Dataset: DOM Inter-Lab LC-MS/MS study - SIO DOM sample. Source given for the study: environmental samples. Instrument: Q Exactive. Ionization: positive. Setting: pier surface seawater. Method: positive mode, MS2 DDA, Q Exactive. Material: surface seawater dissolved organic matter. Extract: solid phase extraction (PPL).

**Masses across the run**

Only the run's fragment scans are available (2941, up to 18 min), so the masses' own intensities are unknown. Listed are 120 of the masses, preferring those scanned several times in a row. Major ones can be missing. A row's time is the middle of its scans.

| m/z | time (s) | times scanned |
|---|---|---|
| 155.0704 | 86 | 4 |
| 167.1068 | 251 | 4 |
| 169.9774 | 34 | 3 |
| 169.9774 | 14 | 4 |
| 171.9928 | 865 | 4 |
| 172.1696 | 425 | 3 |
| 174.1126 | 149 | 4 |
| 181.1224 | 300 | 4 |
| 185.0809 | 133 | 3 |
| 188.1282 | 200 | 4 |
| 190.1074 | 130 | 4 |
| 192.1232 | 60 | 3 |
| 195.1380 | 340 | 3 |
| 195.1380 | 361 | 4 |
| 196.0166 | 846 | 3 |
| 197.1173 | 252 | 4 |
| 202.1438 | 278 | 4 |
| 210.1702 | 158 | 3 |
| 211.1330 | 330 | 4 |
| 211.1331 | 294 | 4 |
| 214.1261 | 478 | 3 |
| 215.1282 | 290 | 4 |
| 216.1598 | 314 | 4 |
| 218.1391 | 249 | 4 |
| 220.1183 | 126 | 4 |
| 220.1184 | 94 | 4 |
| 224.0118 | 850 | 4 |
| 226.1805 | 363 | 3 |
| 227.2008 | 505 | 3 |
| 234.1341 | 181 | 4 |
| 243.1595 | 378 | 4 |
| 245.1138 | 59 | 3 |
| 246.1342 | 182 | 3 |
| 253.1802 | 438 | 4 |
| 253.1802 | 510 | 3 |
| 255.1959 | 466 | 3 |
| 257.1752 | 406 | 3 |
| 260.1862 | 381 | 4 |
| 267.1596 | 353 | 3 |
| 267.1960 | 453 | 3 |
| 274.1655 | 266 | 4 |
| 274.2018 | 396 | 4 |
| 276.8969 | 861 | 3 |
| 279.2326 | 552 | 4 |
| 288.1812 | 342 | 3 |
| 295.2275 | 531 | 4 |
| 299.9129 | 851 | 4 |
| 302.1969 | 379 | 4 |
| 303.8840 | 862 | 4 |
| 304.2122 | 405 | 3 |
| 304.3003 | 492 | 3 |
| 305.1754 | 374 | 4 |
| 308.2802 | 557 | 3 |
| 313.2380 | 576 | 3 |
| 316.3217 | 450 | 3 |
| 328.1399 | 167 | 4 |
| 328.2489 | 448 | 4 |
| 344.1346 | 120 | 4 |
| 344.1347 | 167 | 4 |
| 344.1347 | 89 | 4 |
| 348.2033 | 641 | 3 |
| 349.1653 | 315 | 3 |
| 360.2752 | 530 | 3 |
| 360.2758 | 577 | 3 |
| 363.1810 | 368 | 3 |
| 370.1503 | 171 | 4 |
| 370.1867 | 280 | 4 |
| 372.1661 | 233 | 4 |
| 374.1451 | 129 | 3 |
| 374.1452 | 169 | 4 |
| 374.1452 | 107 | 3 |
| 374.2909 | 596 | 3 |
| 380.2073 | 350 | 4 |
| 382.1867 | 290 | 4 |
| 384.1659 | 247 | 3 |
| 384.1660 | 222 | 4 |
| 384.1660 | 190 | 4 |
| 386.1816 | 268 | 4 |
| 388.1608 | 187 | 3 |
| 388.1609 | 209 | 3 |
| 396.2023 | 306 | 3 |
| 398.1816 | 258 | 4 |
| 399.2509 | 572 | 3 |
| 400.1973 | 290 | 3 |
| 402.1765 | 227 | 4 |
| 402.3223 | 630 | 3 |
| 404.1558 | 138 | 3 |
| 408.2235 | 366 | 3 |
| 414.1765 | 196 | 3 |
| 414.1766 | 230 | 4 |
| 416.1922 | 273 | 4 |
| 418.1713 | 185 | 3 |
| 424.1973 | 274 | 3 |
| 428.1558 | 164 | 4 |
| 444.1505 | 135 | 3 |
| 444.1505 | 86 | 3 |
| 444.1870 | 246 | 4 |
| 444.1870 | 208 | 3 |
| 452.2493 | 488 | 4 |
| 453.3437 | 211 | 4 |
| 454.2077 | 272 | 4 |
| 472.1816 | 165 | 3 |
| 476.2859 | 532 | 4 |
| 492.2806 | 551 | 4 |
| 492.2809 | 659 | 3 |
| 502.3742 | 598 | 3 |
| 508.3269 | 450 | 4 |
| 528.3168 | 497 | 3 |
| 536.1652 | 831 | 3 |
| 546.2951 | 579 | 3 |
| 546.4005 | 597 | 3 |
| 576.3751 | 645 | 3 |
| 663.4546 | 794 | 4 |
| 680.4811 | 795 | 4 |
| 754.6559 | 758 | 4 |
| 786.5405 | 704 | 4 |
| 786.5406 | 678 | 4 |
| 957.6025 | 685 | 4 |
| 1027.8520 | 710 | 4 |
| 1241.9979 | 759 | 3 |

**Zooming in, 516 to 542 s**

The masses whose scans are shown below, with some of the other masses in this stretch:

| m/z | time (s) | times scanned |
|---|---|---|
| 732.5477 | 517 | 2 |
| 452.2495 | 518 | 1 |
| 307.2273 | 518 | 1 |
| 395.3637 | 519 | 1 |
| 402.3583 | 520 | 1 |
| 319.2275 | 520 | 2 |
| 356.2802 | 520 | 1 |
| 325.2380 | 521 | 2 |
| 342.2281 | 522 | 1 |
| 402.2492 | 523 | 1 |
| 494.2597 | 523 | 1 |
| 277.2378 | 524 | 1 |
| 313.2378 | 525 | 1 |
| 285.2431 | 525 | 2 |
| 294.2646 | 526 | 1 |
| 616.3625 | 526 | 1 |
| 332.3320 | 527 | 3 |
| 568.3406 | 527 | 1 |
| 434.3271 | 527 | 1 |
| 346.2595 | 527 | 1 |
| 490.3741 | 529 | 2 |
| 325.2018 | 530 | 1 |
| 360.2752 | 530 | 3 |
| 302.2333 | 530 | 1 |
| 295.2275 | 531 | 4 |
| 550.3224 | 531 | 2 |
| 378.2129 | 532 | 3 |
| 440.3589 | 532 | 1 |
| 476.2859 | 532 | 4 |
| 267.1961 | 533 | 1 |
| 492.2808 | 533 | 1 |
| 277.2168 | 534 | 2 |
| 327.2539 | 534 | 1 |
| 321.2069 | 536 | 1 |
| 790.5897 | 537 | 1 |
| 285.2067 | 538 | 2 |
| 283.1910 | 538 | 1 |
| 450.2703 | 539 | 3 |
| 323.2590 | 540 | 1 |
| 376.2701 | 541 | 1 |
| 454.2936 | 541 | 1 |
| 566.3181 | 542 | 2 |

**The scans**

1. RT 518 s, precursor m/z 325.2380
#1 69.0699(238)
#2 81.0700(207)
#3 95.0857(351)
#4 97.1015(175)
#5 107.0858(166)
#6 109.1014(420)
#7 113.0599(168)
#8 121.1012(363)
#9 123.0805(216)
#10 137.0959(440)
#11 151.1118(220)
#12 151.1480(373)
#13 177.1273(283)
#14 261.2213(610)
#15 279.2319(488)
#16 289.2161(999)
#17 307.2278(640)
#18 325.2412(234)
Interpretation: Ion formula C19H33O4+; adduct and structure open. Estimated probability 0.98.
Assigned peaks:
- 69.0699 = C5H9+
- 81.0700 = C6H9+
- 95.0857 = C7H11+
- 97.1015 = C7H13+
- 107.0858 = C8H11+
- 109.1014 = C8H13+
- 113.0599 = C6H9O2+
- 137.0959 = C9H13O+
- 151.1118 = C10H15O+
- 151.1480 = C11H19+
- 177.1273 = C12H17O+
- 261.2213 = C18H29O+ (CH2O2 + H2O lost)
- 279.2319 = C18H31O2+ (CH2O2 lost)
- 289.2161 = C19H29O2+ (2 H2O lost)
- 307.2278 = C19H31O3+ (H2O lost)
- 325.2412 = C19H33O4+ precursor

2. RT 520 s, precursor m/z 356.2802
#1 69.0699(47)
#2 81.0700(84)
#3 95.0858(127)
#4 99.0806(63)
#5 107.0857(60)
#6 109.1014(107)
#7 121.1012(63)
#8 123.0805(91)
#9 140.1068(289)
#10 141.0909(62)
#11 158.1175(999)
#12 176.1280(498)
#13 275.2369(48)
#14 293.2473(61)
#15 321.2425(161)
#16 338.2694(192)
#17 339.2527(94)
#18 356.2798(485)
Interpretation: Ion formula C20H38NO4+; adduct and structure open. Estimated probability 1.00.
Assigned peaks:
- 69.0699 = C5H9+
- 81.0700 = C6H9+
- 95.0858 = C7H11+
- 99.0806 = C6H11O+
- 107.0857 = C8H11+
- 109.1014 = C8H13+
- 140.1068 = C8H14NO+
- 141.0909 = C8H13O2+
- 158.1175 = C8H16NO2+
- 176.1280 = C8H18NO3+
- 275.2369 = C19H31O+
- 293.2473 = C19H33O2+ (CH5NO2 lost)
- 321.2425 = C20H33O3+ (H2O + NH3 lost)
- 338.2694 = C20H36NO3+ (H2O lost)
- 339.2527 = C20H35O4+ (NH3 lost)
- 356.2798 = C20H38NO4+ precursor

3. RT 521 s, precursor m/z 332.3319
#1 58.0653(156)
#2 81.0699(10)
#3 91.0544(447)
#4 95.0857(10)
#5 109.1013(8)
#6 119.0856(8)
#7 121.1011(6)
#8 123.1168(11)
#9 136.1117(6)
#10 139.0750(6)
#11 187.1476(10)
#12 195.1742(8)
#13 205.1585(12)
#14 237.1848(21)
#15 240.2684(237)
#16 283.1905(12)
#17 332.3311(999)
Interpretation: Ion formula C23H42N+; adduct and structure open. Estimated probability 1.00. Likely class: Benzene and substituted derivatives.
Assigned peaks:
- 58.0653 = C3H8N+
- 91.0544 = C7H7+
- 240.2684 = C16H34N+ (C7H8 lost)
- 332.3311 = C23H42N+ precursor

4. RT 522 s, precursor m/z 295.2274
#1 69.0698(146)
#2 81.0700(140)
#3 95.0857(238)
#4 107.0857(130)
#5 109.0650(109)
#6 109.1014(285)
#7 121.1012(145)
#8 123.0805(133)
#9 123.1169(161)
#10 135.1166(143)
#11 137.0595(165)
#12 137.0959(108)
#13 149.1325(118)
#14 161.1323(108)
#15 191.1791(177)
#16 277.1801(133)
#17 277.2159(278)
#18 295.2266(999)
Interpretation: Ion formula C18H31O3+; adduct and structure open. Estimated probability 1.00.
Assigned peaks:
- 69.0698 = C5H9+
- 81.0700 = C6H9+
- 95.0857 = C7H11+
- 107.0857 = C8H11+
- 109.0650 = C7H9O+
- 109.1014 = C8H13+
- 123.1169 = C9H15+
- 135.1166 = C10H15+
- 137.0595 = C8H9O2+
- 137.0959 = C9H13O+
- 149.1325 = C11H17+
- 161.1323 = C12H17+
- 191.1791 = C14H23+
- 277.2159 = C18H29O2+ (H2O lost)
- 295.2266 = C18H31O3+ precursor

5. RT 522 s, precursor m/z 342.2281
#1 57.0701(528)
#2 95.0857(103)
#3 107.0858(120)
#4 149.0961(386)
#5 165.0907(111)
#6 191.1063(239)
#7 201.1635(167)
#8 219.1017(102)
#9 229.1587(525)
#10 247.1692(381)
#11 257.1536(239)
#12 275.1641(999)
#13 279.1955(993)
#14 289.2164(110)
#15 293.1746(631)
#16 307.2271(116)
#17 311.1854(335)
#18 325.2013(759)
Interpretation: C18H32NO5+; most likely C18H28O5 as [M+NH4]+. No structure assigned. Estimated probability 0.98.
Assigned peaks:
- 57.0701 = C4H9+
- 95.0857 = C7H11+
- 107.0858 = C8H11+
- 149.0961 = C10H13O+
- 165.0907 = C10H13O2+
- 201.1635 = C15H21+
- 229.1587 = C16H21O+
- 247.1692 = C16H23O2+
- 257.1536 = C17H21O2+
- 275.1641 = C17H23O3+
- 279.1955 = C17H27O3+ (CH5NO2 lost)
- 293.1746 = C17H25O4+
- 311.1854 = C17H27O5+ (CH5N lost)
- 325.2013 = C18H29O5+ (NH3 lost)

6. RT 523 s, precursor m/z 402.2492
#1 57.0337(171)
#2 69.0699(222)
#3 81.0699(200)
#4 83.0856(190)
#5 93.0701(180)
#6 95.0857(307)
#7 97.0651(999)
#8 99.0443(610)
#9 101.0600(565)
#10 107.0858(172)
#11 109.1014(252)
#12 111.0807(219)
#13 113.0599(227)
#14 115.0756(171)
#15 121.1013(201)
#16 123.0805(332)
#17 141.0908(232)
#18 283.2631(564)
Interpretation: Tentative composition C20H36NO7+. Estimated probability 0.76.
Assigned peaks:
- 57.0337 = C3H5O+
- 69.0699 = C5H9+
- 81.0699 = C6H9+
- 83.0856 = C6H11+
- 93.0701 = C7H9+
- 95.0857 = C7H11+
- 97.0651 = C6H9O+
- 99.0443 = C5H7O2+
- 101.0600 = C5H9O2+
- 107.0858 = C8H11+
- 109.1014 = C8H13+
- 111.0807 = C7H11O+
- 113.0599 = C6H9O2+
- 115.0756 = C6H11O2+
- 141.0908 = C8H13O2+
- 283.2631 = C18H35O2+

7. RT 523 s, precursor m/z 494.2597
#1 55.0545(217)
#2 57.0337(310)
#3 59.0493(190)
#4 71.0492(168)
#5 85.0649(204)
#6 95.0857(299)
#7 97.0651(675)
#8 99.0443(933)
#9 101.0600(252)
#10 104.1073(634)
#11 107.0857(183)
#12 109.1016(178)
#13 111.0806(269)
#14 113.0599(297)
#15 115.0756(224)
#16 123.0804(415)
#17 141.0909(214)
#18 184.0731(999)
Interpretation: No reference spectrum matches. Candidate ion formulas, none certain: C26H40NO6S+ 0.10. Low-mass fragments fit 141.0909 C8H13O2+, 115.0756 C6H11O2+, 113.0599 C6H9O2+, 111.0806 C7H11O+, 109.1016 C8H13+, 107.0857 C8H11+, 104.1073 C5H14NO+, 101.0600 C5H9O2+, 99.0443 C5H7O2+, 97.0651 C6H9O+, 95.0857 C7H11+, 85.0649 C5H9O+, 71.0492 C4H7O+, 59.0493 C3H7O+, 57.0337 C3H5O+, 55.0545 C4H7+.

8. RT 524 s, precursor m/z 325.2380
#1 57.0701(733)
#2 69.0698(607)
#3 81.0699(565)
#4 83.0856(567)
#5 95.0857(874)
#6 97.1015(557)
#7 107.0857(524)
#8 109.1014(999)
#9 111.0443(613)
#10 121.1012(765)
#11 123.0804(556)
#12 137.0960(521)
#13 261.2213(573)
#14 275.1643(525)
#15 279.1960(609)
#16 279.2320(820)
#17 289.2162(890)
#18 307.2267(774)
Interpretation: Ion formula C19H33O4+; adduct and structure open. Estimated probability 0.98.
Assigned peaks:
- 57.0701 = C4H9+
- 69.0698 = C5H9+
- 81.0699 = C6H9+
- 83.0856 = C6H11+
- 95.0857 = C7H11+
- 97.1015 = C7H13+
- 107.0857 = C8H11+
- 109.1014 = C8H13+
- 111.0443 = C6H7O2+
- 137.0960 = C9H13O+
- 261.2213 = C18H29O+ (CH2O2 + H2O lost)
- 279.1960 = C17H27O3+ (C2H6O lost)
- 279.2320 = C18H31O2+ (CH2O2 lost)
- 289.2162 = C19H29O2+ (2 H2O lost)
- 307.2267 = C19H31O3+ (H2O lost)

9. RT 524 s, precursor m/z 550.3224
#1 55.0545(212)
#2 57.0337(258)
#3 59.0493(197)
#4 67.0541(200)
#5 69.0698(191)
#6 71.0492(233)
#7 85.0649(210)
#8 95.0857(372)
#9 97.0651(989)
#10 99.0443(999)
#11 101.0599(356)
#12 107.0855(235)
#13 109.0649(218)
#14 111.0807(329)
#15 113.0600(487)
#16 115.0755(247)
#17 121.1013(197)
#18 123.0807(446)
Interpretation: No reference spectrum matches. Candidate ion formulas, none certain: C26H48NO11+ 0.85. Top candidate: [M+NH4]+ of C26H44O11. Assuming C26H48NO11+: assigned ions: 115.0755 C6H11O2+, 113.0600 C6H9O2+, 111.0807 C7H11O+, 109.0649 C7H9O+, 107.0855 C8H11+, 101.0599 C5H9O2+, 99.0443 C5H7O2+, 97.0651 C6H9O+, 95.0857 C7H11+, 85.0649 C5H9O+, 71.0492 C4H7O+, 69.0698 C5H9+, 67.0541 C5H7+, 59.0493 C3H7O+, 57.0337 C3H5O+, 55.0545 C4H7+.

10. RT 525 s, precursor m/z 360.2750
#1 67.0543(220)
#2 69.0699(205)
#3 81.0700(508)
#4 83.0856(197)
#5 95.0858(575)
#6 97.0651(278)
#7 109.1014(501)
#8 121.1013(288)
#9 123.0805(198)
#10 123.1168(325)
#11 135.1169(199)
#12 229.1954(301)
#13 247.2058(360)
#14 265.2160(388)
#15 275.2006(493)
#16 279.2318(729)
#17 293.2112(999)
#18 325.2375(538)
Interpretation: Ion formula C19H38NO5+; adduct and structure open. Estimated probability 1.00.
Assigned peaks:
- 67.0543 = C5H7+
- 69.0699 = C5H9+
- 81.0700 = C6H9+
- 83.0856 = C6H11+
- 95.0858 = C7H11+
- 97.0651 = C6H9O+
- 109.1014 = C8H13+
- 123.1168 = C9H15+
- 135.1169 = C10H15+
- 229.1954 = C17H25+
- 247.2058 = C17H27O+
- 265.2160 = C17H29O2+
- 275.2006 = C18H27O2+
- 279.2318 = C18H31O2+
- 293.2112 = C18H29O3+
- 325.2375 = C19H33O4+ (H2O + NH3 lost)

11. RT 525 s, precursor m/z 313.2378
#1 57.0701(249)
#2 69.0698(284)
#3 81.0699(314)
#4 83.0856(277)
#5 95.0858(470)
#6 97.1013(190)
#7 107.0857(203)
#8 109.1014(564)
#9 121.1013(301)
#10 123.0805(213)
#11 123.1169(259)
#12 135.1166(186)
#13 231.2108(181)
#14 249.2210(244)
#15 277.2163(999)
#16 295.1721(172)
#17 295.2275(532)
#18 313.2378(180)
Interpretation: Ion formula C18H33O4+; adduct and structure open. Estimated probability 1.00.
Assigned peaks:
- 57.0701 = C4H9+
- 69.0698 = C5H9+
- 81.0699 = C6H9+
- 83.0856 = C6H11+
- 95.0858 = C7H11+
- 97.1013 = C7H13+
- 107.0857 = C8H11+
- 109.1014 = C8H13+
- 123.1169 = C9H15+
- 135.1166 = C10H15+
- 231.2108 = C17H27+
- 249.2210 = C17H29O+ (CH2O2 + H2O lost)
- 277.2163 = C18H29O2+ (2 H2O lost)
- 295.2275 = C18H31O3+ (H2O lost)
- 313.2378 = C18H33O4+ precursor

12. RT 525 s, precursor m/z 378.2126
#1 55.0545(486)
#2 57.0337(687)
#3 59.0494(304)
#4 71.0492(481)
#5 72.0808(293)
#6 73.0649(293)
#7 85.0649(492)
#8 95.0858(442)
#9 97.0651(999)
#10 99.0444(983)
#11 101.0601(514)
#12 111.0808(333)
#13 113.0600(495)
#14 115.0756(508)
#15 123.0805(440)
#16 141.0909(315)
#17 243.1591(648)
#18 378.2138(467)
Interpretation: Ion formula C17H32NO8+; adduct and structure open. Estimated probability 0.91.
Assigned peaks:
- 55.0545 = C4H7+
- 57.0337 = C3H5O+
- 59.0494 = C3H7O+
- 71.0492 = C4H7O+
- 73.0649 = C4H9O+
- 85.0649 = C5H9O+
- 95.0858 = C7H11+
- 97.0651 = C6H9O+
- 99.0444 = C5H7O2+
- 101.0601 = C5H9O2+
- 111.0808 = C7H11O+
- 113.0600 = C6H9O2+
- 115.0756 = C6H11O2+
- 141.0909 = C8H13O2+
- 243.1591 = C13H23O4+
- 378.2138 = C17H32NO8+ precursor

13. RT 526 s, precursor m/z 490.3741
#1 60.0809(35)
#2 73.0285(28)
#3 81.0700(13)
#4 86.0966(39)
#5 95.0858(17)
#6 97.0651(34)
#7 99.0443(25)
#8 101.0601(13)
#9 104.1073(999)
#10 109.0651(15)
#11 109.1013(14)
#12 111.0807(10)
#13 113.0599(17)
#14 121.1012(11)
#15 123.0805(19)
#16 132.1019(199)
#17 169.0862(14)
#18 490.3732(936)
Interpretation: Ion formula C26H52NO7+; adduct and structure open. Estimated probability 0.99.
Assigned peaks:
- 104.1073 = C5H14NO+
- 132.1019 = C6H14NO2+
- 490.3732 = C26H52NO7+ precursor

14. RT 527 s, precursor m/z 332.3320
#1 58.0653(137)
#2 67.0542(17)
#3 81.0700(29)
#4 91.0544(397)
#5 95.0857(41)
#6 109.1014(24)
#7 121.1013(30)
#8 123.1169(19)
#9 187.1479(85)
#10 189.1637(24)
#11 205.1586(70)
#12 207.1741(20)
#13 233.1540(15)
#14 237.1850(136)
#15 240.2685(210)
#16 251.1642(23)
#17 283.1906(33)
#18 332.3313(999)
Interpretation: Ion formula C23H42N+; adduct and structure open. Estimated probability 1.00. Likely class: Benzene and substituted derivatives.
Assigned peaks:
- 58.0653 = C3H8N+
- 67.0542 = C5H7+
- 81.0700 = C6H9+
- 91.0544 = C7H7+
- 95.0857 = C7H11+
- 109.1014 = C8H13+
- 123.1169 = C9H15+
- 189.1637 = C14H21+
- 240.2685 = C16H34N+ (C7H8 lost)
- 332.3313 = C23H42N+ precursor

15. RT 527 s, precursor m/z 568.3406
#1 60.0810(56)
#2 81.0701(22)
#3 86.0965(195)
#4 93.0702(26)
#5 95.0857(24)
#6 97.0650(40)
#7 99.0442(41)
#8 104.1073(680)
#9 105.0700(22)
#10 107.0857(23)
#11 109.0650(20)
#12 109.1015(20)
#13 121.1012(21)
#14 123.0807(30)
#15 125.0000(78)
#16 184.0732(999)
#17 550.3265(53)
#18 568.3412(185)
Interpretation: lysophosphatidylcholine; LPC 22:6; C30H50NO7P; [M+H]+.
Assigned peaks:
- 60.0810 = C3H10N+
- 86.0965 = C5H12N+
- 97.0650 = C6H9O+
- 99.0442 = C5H7O2+
- 104.1073 = C5H14NO+
- 125.0000 = C2H6O4P+
- 184.0732 = C5H15NO4P+
- 568.3412 = C30H51NO7P+ precursor

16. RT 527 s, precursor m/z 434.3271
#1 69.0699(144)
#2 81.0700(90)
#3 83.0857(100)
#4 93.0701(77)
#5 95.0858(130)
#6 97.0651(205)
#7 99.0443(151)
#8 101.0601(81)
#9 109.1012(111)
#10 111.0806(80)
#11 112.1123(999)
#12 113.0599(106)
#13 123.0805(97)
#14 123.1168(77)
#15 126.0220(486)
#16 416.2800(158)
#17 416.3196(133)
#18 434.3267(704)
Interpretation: Ion formula C26H44NO4+; adduct and structure open. Estimated probability 0.99. Likely class: Steroids and steroid derivatives.
Assigned peaks:
- 69.0699 = C5H9+
- 81.0700 = C6H9+
- 83.0857 = C6H11+
- 93.0701 = C7H9+
- 95.0858 = C7H11+
- 97.0651 = C6H9O+
- 99.0443 = C5H7O2+
- 101.0601 = C5H9O2+
- 109.1012 = C8H13+
- 111.0806 = C7H11O+
- 112.1123 = C7H14N+
- 113.0599 = C6H9O2+
- 123.1168 = C9H15+
- 434.3267 = C26H44NO4+ precursor

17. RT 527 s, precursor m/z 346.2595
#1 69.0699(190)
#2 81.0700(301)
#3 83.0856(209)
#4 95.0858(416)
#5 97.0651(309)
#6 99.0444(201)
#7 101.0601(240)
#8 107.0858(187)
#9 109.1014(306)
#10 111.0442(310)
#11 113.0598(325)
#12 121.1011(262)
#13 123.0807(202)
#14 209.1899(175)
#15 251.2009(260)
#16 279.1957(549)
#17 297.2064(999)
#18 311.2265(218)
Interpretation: C18H36NO5+; most likely C18H32O5 as [M+NH4]+. No structure assigned. Estimated probability 0.96.
Assigned peaks:
- 69.0699 = C5H9+
- 81.0700 = C6H9+
- 83.0856 = C6H11+
- 95.0858 = C7H11+
- 97.0651 = C6H9O+
- 99.0444 = C5H7O2+
- 101.0601 = C5H9O2+
- 107.0858 = C8H11+
- 109.1014 = C8H13+
- 111.0442 = C6H7O2+
- 113.0598 = C6H9O2+
- 209.1899 = C14H25O+
- 251.2009 = C16H27O2+
- 279.1957 = C17H27O3+
- 297.2064 = C17H29O4+

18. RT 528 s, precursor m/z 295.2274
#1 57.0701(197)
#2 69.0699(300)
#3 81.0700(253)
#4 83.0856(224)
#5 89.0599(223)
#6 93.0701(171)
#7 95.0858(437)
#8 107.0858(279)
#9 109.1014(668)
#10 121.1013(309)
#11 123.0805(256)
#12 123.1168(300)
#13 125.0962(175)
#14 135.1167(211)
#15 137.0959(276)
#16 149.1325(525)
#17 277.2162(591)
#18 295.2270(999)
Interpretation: Ion formula C18H31O3+; adduct and structure open. Estimated probability 1.00.
Assigned peaks:
- 57.0701 = C4H9+
- 69.0699 = C5H9+
- 81.0700 = C6H9+
- 83.0856 = C6H11+
- 93.0701 = C7H9+
- 95.0858 = C7H11+
- 107.0858 = C8H11+
- 109.1014 = C8H13+
- 123.1168 = C9H15+
- 125.0962 = C8H13O+
- 135.1167 = C10H15+
- 137.0959 = C9H13O+
- 149.1325 = C11H17+
- 277.2162 = C18H29O2+ (H2O lost)
- 295.2270 = C18H31O3+ precursor

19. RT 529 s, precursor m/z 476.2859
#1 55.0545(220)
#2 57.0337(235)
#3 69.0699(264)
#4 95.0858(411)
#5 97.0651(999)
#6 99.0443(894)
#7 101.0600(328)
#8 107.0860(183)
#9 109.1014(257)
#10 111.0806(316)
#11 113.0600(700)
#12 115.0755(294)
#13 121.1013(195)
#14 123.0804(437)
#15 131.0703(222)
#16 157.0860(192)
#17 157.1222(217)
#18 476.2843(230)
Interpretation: Tentative composition C23H42NO9+. Estimated probability 0.55.
Assigned peaks:
- 55.0545 = C4H7+
- 57.0337 = C3H5O+
- 69.0699 = C5H9+
- 95.0858 = C7H11+
- 97.0651 = C6H9O+
- 99.0443 = C5H7O2+
- 101.0600 = C5H9O2+
- 107.0860 = C8H11+
- 109.1014 = C8H13+
- 111.0806 = C7H11O+
- 113.0600 = C6H9O2+
- 115.0755 = C6H11O2+
- 131.0703 = C6H11O3+
- 157.0860 = C8H13O3+
- 157.1222 = C9H17O2+
- 476.2843 = C23H42NO9+ precursor

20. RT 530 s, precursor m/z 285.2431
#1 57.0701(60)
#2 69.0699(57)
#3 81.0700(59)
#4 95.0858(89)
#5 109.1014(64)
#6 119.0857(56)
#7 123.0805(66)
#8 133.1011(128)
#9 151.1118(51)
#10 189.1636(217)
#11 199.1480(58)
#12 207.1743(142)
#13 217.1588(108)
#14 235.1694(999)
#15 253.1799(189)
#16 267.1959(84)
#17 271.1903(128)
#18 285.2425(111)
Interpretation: Tentative composition C17H33O3+. Much of the strong signal is not assigned to this ion.

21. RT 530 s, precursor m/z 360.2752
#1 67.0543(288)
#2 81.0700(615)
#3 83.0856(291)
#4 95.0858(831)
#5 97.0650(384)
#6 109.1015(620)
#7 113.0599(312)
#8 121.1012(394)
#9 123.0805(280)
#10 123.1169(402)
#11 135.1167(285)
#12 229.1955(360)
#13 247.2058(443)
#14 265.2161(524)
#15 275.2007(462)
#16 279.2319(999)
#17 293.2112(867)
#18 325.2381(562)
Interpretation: Ion formula C19H38NO5+; adduct and structure open. Estimated probability 1.00.
Assigned peaks:
- 67.0543 = C5H7+
- 81.0700 = C6H9+
- 83.0856 = C6H11+
- 95.0858 = C7H11+
- 97.0650 = C6H9O+
- 109.1015 = C8H13+
- 113.0599 = C6H9O2+
- 123.1169 = C9H15+
- 135.1167 = C10H15+
- 229.1955 = C17H25+
- 247.2058 = C17H27O+
- 265.2161 = C17H29O2+
- 275.2007 = C18H27O2+
- 279.2319 = C18H31O2+
- 293.2112 = C18H29O3+
- 325.2381 = C19H33O4+ (H2O + NH3 lost)

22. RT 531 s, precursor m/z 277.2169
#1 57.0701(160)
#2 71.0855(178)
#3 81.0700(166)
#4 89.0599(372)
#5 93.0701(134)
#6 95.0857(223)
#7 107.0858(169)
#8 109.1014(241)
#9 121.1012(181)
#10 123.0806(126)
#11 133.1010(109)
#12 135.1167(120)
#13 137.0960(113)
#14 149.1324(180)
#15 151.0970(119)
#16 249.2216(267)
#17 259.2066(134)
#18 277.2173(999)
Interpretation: Ion formula C18H29O2+; adduct and structure open. Estimated probability 1.00.
Assigned peaks:
- 57.0701 = C4H9+
- 71.0855 = C5H11+
- 81.0700 = C6H9+
- 93.0701 = C7H9+
- 95.0857 = C7H11+
- 107.0858 = C8H11+
- 109.1014 = C8H13+
- 133.1010 = C10H13+
- 135.1167 = C10H15+
- 137.0960 = C9H13O+
- 149.1324 = C11H17+
- 249.2216 = C17H29O+ (CO lost)
- 259.2066 = C18H27O+ (H2O lost)
- 277.2173 = C18H29O2+ precursor

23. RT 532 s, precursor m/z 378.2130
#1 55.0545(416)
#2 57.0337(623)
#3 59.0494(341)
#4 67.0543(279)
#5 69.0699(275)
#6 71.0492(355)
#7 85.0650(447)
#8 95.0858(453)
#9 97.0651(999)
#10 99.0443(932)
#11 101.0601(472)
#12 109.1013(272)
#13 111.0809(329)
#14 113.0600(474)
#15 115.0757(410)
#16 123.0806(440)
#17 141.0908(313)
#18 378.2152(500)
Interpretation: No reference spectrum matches. Candidate ion formulas, none certain: C17H32NO8+ 0.89; C18H36NO3S2+ 0.09. Assuming C17H32NO8+: fragments: 141.0908 C8H13O2+, 115.0757 C6H11O2+, 113.0600 C6H9O2+, 111.0809 C7H11O+, 109.1013 C8H13+, 101.0601 C5H9O2+, 99.0443 C5H7O2+, 97.0651 C6H9O+, 95.0858 C7H11+, 85.0650 C5H9O+, 71.0492 C4H7O+, 69.0699 C5H9+, 67.0543 C5H7+, 59.0494 C3H7O+, 57.0337 C3H5O+, 55.0545 C4H7+.

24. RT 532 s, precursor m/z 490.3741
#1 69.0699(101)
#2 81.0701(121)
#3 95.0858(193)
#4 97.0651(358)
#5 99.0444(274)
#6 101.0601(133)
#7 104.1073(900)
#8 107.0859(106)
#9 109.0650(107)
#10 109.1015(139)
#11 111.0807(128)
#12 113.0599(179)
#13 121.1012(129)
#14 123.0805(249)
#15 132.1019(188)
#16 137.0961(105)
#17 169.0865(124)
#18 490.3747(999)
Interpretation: Tentative composition C26H52NO7+. Estimated probability 0.79.
Assigned peaks:
- 69.0699 = C5H9+
- 81.0701 = C6H9+
- 95.0858 = C7H11+
- 97.0651 = C6H9O+
- 99.0444 = C5H7O2+
- 101.0601 = C5H9O2+
- 104.1073 = C5H14NO+
- 107.0859 = C8H11+
- 109.0650 = C7H9O+
- 109.1015 = C8H13+
- 111.0807 = C7H11O+
- 113.0599 = C6H9O2+
- 132.1019 = C6H14NO2+
- 137.0961 = C9H13O+
- 169.0865 = C9H13O3+
- 490.3747 = C26H52NO7+ precursor

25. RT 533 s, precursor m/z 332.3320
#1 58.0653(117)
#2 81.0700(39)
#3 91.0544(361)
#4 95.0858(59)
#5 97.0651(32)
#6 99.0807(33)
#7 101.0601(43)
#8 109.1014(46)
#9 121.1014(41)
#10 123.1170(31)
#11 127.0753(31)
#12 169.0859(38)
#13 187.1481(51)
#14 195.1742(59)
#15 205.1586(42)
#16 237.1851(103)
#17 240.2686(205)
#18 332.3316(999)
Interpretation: Ion formula C23H42N+; adduct and structure open. Estimated probability 1.00. Likely class: Benzene and substituted derivatives.
Assigned peaks:
- 58.0653 = C3H8N+
- 81.0700 = C6H9+
- 91.0544 = C7H7+
- 95.0858 = C7H11+
- 109.1014 = C8H13+
- 123.1170 = C9H15+
- 240.2686 = C16H34N+ (C7H8 lost)
- 332.3316 = C23H42N+ precursor

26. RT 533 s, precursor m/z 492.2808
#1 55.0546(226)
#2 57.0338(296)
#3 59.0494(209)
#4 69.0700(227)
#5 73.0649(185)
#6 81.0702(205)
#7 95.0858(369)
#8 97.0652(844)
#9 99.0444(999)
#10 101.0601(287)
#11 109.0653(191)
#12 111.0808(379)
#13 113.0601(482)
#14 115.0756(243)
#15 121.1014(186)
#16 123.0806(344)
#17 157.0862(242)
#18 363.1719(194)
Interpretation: Tentative composition C23H42NO10+. This scan alone may not settle the call. Estimated probability 0.85.
Assigned peaks:
- 55.0546 = C4H7+
- 57.0338 = C3H5O+
- 59.0494 = C3H7O+
- 69.0700 = C5H9+
- 73.0649 = C4H9O+
- 81.0702 = C6H9+
- 95.0858 = C7H11+
- 97.0652 = C6H9O+
- 99.0444 = C5H7O2+
- 101.0601 = C5H9O2+
- 109.0653 = C7H9O+
- 111.0808 = C7H11O+
- 113.0601 = C6H9O2+
- 115.0756 = C6H11O2+
- 157.0862 = C8H13O3+

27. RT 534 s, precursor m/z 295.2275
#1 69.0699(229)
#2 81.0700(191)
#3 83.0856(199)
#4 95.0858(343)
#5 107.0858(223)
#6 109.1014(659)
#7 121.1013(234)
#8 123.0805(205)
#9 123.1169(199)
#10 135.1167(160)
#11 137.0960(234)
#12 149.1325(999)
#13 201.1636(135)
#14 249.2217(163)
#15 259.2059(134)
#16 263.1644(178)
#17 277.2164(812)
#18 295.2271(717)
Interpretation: Ion formula C18H31O3+; adduct and structure open. Estimated probability 1.00.
Assigned peaks:
- 69.0699 = C5H9+
- 81.0700 = C6H9+
- 83.0856 = C6H11+
- 95.0858 = C7H11+
- 107.0858 = C8H11+
- 109.1014 = C8H13+
- 123.1169 = C9H15+
- 135.1167 = C10H15+
- 137.0960 = C9H13O+
- 149.1325 = C11H17+
- 201.1636 = C15H21+
- 249.2217 = C17H29O+ (CH2O2 lost)
- 259.2059 = C18H27O+ (2 H2O lost)
- 277.2164 = C18H29O2+ (H2O lost)
- 295.2271 = C18H31O3+ precursor

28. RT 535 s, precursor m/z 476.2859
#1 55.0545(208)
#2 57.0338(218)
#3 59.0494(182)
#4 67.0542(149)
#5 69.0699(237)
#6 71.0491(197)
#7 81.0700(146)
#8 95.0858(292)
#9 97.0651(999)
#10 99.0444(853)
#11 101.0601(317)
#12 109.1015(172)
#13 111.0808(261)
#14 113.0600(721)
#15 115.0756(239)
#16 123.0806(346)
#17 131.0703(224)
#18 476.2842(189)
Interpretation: Tentative composition C23H42NO9+. Estimated probability 0.55.
Assigned peaks:
- 55.0545 = C4H7+
- 57.0338 = C3H5O+
- 59.0494 = C3H7O+
- 67.0542 = C5H7+
- 69.0699 = C5H9+
- 71.0491 = C4H7O+
- 81.0700 = C6H9+
- 95.0858 = C7H11+
- 97.0651 = C6H9O+
- 99.0444 = C5H7O2+
- 101.0601 = C5H9O2+
- 109.1015 = C8H13+
- 111.0808 = C7H11O+
- 113.0600 = C6H9O2+
- 115.0756 = C6H11O2+
- 131.0703 = C6H11O3+
- 476.2842 = C23H42NO9+ precursor

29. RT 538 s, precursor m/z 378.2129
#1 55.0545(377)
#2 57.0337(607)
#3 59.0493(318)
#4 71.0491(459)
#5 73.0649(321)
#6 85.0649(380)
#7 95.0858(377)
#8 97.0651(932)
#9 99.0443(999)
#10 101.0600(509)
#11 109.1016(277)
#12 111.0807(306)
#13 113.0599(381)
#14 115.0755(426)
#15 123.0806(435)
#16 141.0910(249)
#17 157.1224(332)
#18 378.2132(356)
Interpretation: Tentative composition C17H32NO8+. This scan alone may not settle the call. Estimated probability 0.88.
Assigned peaks:
- 55.0545 = C4H7+
- 57.0337 = C3H5O+
- 59.0493 = C3H7O+
- 71.0491 = C4H7O+
- 73.0649 = C4H9O+
- 85.0649 = C5H9O+
- 95.0858 = C7H11+
- 97.0651 = C6H9O+
- 99.0443 = C5H7O2+
- 101.0600 = C5H9O2+
- 109.1016 = C8H13+
- 111.0807 = C7H11O+
- 113.0599 = C6H9O2+
- 115.0755 = C6H11O2+
- 141.0910 = C8H13O2+
- 157.1224 = C9H17O2+
- 378.2132 = C17H32NO8+ precursor
Chance of each structure for C17H28O8 [M+NH4]+:
- C(OCC(COCC1CO1)(COCC1CO1)COCC1CO1)C1CO1 19%
- other 81%

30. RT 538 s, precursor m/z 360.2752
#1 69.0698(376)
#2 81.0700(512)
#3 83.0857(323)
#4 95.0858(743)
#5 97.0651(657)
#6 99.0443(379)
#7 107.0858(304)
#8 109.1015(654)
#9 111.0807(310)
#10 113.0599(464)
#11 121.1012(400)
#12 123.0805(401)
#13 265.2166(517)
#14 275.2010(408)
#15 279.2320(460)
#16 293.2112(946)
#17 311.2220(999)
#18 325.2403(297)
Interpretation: C19H38NO5+; most likely C19H34O5 as [M+NH4]+. No structure assigned. Estimated probability 0.94.
Assigned peaks:
- 69.0698 = C5H9+
- 81.0700 = C6H9+
- 83.0857 = C6H11+
- 95.0858 = C7H11+
- 97.0651 = C6H9O+
- 99.0443 = C5H7O2+
- 107.0858 = C8H11+
- 109.1015 = C8H13+
- 111.0807 = C7H11O+
- 113.0599 = C6H9O2+
- 265.2166 = C17H29O2+
- 275.2010 = C18H27O2+
- 279.2320 = C18H31O2+
- 293.2112 = C18H29O3+
- 311.2220 = C18H31O4+

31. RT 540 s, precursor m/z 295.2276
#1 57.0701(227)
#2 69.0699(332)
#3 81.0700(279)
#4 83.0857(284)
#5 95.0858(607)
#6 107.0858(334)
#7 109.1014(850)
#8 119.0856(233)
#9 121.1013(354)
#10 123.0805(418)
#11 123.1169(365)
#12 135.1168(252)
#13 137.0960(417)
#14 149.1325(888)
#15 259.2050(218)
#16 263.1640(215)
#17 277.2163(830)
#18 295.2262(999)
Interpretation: Ion formula C18H31O3+; adduct and structure open. Estimated probability 1.00.
Assigned peaks:
- 57.0701 = C4H9+
- 69.0699 = C5H9+
- 81.0700 = C6H9+
- 83.0857 = C6H11+
- 95.0858 = C7H11+
- 107.0858 = C8H11+
- 109.1014 = C8H13+
- 119.0856 = C9H11+
- 123.1169 = C9H15+
- 135.1168 = C10H15+
- 137.0960 = C9H13O+
- 149.1325 = C11H17+
- 259.2050 = C18H27O+ (2 H2O lost)
- 277.2163 = C18H29O2+ (H2O lost)
- 295.2262 = C18H31O3+ precursor

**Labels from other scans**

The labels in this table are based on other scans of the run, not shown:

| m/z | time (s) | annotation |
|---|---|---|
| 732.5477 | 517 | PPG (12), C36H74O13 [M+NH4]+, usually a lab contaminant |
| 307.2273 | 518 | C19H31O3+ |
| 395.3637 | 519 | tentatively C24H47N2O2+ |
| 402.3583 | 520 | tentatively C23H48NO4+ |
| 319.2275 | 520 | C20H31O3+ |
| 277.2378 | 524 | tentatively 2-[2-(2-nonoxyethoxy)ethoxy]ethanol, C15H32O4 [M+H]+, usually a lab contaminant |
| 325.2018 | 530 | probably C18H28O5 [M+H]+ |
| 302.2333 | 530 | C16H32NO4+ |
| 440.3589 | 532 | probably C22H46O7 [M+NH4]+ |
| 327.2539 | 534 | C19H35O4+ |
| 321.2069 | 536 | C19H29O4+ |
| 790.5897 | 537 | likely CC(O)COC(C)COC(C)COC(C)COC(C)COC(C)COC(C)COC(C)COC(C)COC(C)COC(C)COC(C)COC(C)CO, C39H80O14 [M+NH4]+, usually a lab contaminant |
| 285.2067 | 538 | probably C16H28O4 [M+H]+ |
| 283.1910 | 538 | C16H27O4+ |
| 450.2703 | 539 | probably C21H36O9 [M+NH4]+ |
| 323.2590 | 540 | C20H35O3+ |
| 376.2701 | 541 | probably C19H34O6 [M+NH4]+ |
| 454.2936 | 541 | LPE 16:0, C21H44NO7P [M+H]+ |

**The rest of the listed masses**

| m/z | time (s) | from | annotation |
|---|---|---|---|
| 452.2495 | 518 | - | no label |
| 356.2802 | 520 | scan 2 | C20H38NO4+ |
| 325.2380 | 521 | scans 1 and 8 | C19H33O4+ |
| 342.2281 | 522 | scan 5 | probably C18H28O5 [M+NH4]+ |
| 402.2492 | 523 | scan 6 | tentatively C20H36NO7+ |
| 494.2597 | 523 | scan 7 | no label |
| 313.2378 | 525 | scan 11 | C18H33O4+ |
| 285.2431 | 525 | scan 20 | tentatively C17H33O3+ (the spectrum may be mixed) |
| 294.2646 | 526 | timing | probably [M+NH4]+ of the molecule that gives 277.2378 (tentatively 2-[2-(2-nonoxyethoxy)ethoxy]ethanol), usually a lab contaminant |
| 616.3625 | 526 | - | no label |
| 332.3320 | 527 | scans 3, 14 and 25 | C23H42N+ |
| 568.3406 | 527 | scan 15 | LPC 22:6, C30H50NO7P [M+H]+ |
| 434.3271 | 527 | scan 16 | C26H44NO4+ |
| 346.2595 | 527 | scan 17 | probably C18H32O5 [M+NH4]+ |
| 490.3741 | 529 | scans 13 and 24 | C26H52NO7+ |
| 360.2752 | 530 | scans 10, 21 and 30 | probably C19H34O5 [M+NH4]+ |
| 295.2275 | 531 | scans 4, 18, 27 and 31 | C18H31O3+ |
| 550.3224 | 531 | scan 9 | no label |
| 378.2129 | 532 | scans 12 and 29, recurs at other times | C17H32NO8+ (perhaps background, or a peak's tail) |
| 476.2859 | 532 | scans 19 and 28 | tentatively C23H42NO9+ |
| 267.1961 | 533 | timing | probably [M+H-H2O]+ of the molecule that gives 285.2067 (C16H28O4) |
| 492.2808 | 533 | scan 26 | tentatively C23H42NO10+ |
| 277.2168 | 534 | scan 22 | C18H29O2+ |
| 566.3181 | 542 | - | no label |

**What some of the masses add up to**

- At 524 s, 2 masses probably come from one molecule, tentatively 2-[2-(2-nonoxyethoxy)ethoxy]ethanol (C15H32O4), usually a lab contaminant: 277.2378 [M+H]+ and 294.2646 [M+NH4]+.
- At 538 s, 2 masses probably come from one molecule, C16H28O4: 285.2067 [M+H]+ and 267.1961 [M+H-H2O]+.